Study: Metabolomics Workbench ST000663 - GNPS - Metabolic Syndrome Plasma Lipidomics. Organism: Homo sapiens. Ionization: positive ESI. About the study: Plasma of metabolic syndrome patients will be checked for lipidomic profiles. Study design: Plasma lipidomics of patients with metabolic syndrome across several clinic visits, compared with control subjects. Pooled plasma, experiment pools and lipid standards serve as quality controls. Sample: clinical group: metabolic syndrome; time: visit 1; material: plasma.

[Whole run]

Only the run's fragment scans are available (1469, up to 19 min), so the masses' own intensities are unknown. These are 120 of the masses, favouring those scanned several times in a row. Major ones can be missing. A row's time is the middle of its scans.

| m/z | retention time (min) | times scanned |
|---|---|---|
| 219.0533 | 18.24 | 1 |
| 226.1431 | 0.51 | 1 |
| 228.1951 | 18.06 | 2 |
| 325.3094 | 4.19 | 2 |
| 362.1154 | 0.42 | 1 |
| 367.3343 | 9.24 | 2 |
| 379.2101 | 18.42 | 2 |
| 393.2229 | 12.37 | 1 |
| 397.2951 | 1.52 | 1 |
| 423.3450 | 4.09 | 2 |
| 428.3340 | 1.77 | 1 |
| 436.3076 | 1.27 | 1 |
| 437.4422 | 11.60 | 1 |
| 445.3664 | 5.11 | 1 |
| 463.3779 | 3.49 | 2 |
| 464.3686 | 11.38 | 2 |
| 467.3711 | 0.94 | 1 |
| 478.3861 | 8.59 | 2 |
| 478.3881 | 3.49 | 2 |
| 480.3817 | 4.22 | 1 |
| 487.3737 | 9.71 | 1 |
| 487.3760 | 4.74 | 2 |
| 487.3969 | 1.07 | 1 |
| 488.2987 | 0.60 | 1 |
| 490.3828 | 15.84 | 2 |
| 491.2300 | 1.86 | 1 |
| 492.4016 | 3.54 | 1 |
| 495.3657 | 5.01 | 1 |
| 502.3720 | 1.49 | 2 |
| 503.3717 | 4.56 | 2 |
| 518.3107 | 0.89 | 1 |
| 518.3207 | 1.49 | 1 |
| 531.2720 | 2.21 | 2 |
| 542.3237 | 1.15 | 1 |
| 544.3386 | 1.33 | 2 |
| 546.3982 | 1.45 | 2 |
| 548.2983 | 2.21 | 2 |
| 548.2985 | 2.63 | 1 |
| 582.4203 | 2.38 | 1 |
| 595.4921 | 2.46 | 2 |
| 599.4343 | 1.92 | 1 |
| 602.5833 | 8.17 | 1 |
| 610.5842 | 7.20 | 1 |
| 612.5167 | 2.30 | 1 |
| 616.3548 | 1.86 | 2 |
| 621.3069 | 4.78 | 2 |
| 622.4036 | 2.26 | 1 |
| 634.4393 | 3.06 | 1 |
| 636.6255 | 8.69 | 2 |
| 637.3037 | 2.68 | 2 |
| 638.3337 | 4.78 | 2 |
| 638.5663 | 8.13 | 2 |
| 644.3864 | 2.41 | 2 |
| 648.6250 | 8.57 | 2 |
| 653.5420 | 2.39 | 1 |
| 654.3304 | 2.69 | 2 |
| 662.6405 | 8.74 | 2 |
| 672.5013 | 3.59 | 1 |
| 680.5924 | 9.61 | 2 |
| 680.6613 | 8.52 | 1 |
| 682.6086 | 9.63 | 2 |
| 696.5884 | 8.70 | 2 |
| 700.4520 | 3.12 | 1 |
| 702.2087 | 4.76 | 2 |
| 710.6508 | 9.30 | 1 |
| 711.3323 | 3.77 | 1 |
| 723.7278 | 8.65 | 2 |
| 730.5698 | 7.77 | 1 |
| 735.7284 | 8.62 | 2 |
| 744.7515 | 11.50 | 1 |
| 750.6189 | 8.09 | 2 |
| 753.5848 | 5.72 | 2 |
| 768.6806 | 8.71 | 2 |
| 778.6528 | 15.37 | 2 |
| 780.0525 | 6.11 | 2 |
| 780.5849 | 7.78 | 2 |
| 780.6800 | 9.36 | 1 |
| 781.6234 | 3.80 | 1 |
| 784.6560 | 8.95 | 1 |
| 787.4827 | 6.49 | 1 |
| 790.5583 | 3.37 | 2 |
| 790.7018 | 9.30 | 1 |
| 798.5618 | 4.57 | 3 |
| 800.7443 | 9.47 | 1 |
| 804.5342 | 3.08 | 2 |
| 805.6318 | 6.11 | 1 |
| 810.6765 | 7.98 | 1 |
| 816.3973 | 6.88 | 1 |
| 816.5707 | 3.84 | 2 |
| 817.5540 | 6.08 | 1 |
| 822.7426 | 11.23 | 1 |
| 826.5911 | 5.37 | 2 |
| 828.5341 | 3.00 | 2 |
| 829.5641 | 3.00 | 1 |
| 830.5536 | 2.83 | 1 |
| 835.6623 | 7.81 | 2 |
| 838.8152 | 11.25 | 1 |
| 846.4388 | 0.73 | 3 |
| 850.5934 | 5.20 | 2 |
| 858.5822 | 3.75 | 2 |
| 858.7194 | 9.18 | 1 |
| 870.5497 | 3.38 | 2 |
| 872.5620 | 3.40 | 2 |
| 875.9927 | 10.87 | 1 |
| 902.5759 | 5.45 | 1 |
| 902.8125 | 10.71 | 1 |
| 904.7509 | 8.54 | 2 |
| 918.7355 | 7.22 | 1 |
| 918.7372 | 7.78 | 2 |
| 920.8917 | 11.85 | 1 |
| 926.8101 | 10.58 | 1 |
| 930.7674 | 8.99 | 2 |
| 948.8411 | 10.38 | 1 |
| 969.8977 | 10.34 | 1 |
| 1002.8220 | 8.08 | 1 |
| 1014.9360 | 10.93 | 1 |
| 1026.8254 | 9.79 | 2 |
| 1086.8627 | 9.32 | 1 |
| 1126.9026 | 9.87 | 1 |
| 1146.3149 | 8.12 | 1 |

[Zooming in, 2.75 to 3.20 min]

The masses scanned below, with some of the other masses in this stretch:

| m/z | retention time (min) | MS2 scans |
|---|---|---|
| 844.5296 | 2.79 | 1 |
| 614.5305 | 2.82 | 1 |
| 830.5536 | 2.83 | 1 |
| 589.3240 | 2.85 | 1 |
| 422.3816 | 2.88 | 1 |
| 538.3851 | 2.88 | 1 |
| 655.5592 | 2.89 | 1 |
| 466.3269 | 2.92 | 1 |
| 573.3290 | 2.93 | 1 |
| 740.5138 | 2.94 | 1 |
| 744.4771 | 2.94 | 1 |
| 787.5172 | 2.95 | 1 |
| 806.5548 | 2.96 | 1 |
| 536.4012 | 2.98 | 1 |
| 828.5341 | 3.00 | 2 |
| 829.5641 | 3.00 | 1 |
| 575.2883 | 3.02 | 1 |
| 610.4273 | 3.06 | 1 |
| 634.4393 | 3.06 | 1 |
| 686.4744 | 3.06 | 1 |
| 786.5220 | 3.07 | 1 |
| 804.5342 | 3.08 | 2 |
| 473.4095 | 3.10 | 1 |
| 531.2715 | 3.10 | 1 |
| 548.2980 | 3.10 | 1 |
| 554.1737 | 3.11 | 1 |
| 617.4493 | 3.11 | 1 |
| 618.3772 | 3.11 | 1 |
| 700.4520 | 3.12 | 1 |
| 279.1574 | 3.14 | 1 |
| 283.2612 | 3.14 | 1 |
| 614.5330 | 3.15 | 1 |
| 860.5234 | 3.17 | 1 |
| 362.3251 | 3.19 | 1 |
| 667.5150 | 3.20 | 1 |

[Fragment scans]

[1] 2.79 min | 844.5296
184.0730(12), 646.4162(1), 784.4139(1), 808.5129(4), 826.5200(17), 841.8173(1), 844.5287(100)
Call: Precursor loses H2O to 826.5200, 2 H2O to 808.5129. No confident formula. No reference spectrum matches.

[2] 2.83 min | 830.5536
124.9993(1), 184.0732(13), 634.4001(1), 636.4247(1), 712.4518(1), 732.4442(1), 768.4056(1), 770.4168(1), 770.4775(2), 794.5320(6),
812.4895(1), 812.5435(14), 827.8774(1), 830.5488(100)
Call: Precursor loses H2O to 812.5435, 2 H2O to 794.5320. No confident formula. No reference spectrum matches.

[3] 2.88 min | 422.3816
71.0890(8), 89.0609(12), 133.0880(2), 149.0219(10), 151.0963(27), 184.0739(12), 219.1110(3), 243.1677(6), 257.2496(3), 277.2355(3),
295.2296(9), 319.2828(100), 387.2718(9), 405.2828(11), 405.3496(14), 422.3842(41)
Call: C23H52NO5+; most likely C23H48O5 as [M+NH4]+. No structure assigned. Estimated probability 0.93.

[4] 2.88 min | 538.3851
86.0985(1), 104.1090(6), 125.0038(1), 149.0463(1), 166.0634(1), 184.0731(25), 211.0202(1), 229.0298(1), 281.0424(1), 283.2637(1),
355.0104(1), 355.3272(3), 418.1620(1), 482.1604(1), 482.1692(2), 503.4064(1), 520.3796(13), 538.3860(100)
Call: Precursor loses H2O to 520.3796. C27H57NO7P+; most likely C27H56NO7P as [M+H]+. No structure assigned. This scan alone may not settle the call. Estimated probability 0.79.

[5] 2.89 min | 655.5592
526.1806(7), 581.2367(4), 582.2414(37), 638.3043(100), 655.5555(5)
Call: Best ion formula, uncertain: C38H75N2O6+. Another ion of the same compound would help confirm this. Much of the strong signal is not assigned to this ion.

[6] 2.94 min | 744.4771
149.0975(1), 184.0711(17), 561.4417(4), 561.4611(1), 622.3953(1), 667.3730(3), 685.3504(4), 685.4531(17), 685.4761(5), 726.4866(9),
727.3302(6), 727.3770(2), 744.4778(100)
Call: Best ion formula, uncertain: C39H71NO10P+.

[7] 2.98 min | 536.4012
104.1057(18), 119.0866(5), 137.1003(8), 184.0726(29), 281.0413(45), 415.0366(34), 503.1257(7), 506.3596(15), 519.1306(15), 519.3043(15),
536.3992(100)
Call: By mass alone: 119.0866 C9H11+, 104.1057 C5H14NO+. No confident formula. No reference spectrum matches.

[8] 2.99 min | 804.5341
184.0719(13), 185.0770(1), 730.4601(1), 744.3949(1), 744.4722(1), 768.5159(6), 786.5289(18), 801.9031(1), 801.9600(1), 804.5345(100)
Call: Precursor loses H2O to 786.5289, 2 H2O to 768.5159. C42H79NO11P+; most likely C42H78NO11P as [M+H]+. No structure assigned. Estimated probability 0.83.
Candidates for C42H78NO11P [M+H]+, with the chance of each: 7% CCCCCCCCCCCCCCCC(=O)OC(COC(=O)CC=CCC1C(O)CC(O)C1C=CC(O)CCCCC)COP(=O)([O-])OCC[N+](C)(C)C; 4% CCCCCCCCCCCCCCCC(=O)OCC(COP(=O)([O-])OCC[N+](C)(C)C)OC(=O)CC=CCC1C(O)CC(O)C1C=CC(O)CCCCC; 89% other

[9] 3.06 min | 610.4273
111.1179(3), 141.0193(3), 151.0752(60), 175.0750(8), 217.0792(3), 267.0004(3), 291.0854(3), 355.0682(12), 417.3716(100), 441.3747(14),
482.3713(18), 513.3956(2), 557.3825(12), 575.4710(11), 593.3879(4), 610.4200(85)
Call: Candidate ion formulas, none certain: C34H60NO8+, score 0.35. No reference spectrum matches.

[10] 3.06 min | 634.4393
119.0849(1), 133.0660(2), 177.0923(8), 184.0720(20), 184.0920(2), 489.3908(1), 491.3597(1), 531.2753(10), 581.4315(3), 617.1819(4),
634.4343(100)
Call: phosphatidylcholine; PC 25:1; C33H64NO8P; [M+H]+.

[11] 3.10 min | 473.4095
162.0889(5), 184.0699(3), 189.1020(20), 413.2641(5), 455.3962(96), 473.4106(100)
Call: Best ion formula, uncertain: C30H53N2O2+. This scan alone may not settle the call. Estimated probability 0.78.

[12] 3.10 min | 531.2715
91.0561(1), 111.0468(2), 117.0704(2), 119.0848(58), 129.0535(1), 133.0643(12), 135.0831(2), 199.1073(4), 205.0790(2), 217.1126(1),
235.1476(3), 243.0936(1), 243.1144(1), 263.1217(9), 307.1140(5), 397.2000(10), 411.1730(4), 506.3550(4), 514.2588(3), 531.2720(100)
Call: Best ion formula, uncertain: C33H39O6+. Another ion of the same compound would help confirm this. Estimated probability 0.88.

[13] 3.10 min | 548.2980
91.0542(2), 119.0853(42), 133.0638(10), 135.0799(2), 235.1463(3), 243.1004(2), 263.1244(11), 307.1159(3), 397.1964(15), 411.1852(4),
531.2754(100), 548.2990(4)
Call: Precursor loses NH3 to 531.2754. C33H42NO6+; most likely C33H38O6 as [M+NH4]+. No structure assigned. Estimated probability 0.90.

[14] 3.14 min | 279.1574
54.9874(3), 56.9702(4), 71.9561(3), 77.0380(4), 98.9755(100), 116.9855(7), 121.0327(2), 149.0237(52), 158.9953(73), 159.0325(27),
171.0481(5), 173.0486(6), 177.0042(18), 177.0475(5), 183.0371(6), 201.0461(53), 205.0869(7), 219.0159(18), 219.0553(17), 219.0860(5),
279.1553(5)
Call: Likely calcium adduct ion: CaC10H27N2O4+. Estimated probability 0.73.

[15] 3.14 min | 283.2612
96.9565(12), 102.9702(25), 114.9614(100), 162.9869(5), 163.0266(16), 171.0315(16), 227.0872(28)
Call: Best ion formula, uncertain: C18H35O2+. Much of the strong signal is not assigned to this ion.

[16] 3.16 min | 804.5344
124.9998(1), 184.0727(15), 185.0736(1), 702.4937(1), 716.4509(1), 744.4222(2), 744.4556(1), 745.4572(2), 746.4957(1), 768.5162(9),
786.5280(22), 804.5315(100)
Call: Precursor loses H2O to 786.5280, 2 H2O to 768.5162. C42H79NO11P+; most likely C42H78NO11P as [M+H]+. No structure assigned. Estimated probability 0.82.
Candidates for C42H78NO11P [M+H]+, with the chance of each: 7% CCCCCCCCCCCCCCCC(=O)OC(COC(=O)CC=CCC1C(O)CC(O)C1C=CC(O)CCCCC)COP(=O)([O-])OCC[N+](C)(C)C; 4% CCCCCCCCCCCCCCCC(=O)OCC(COP(=O)([O-])OCC[N+](C)(C)C)OC(=O)CC=CCC1C(O)CC(O)C1C=CC(O)CCCCC; 89% other

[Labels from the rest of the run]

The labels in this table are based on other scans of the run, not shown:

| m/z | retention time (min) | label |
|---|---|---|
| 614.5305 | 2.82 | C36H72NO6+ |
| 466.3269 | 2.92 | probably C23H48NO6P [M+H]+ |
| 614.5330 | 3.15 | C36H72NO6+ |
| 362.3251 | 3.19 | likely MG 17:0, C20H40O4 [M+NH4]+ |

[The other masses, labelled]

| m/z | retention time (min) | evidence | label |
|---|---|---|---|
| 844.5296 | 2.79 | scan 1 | unknown |
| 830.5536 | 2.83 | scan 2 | unknown |
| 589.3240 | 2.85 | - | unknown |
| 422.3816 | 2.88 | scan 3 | probably C23H48O5 [M+NH4]+ |
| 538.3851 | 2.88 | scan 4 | probably C27H56NO7P [M+H]+ |
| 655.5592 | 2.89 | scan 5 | tentatively C38H75N2O6+ (the spectrum may be mixed) |
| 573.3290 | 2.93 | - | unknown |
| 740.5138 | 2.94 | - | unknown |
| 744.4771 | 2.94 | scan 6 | tentatively C39H71NO10P+ |
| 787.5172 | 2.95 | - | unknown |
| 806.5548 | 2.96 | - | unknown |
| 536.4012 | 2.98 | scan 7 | unknown |
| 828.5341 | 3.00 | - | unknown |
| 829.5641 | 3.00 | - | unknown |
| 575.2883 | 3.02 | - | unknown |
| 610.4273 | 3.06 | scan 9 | unknown |
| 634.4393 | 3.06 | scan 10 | PC 25:1, C33H64NO8P [M+H]+ |
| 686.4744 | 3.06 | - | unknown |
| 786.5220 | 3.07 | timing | probably [M+H-H2O]+ of the molecule that gives 804.5342 (C42H78NO11P) |
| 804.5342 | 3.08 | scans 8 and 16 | probably C42H78NO11P [M+H]+ |
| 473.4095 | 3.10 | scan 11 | tentatively C30H53N2O2+ |
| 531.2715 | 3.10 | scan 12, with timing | probably [M+H]+ of the molecule that gives 548.2980 (C33H38O6) |
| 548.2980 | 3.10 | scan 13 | probably C33H38O6 [M+NH4]+ |
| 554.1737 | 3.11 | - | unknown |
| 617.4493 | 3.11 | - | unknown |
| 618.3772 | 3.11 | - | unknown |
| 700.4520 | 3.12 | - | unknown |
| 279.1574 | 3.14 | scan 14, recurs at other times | probably a calcium adduct ion (perhaps background, or a peak's tail) |
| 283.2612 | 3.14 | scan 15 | tentatively C18H35O2+ (the spectrum may be mixed) |
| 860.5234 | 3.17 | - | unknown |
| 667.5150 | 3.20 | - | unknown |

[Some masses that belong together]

- At 3.08 min, 2 masses probably come from one molecule, C42H78NO11P: 804.5342 [M+H]+ and 786.5220 [M+H-H2O]+.
- At 3.10 min, 2 masses probably come from one molecule, C33H38O6: 548.2980 [M+NH4]+ and 531.2715 [M+H]+.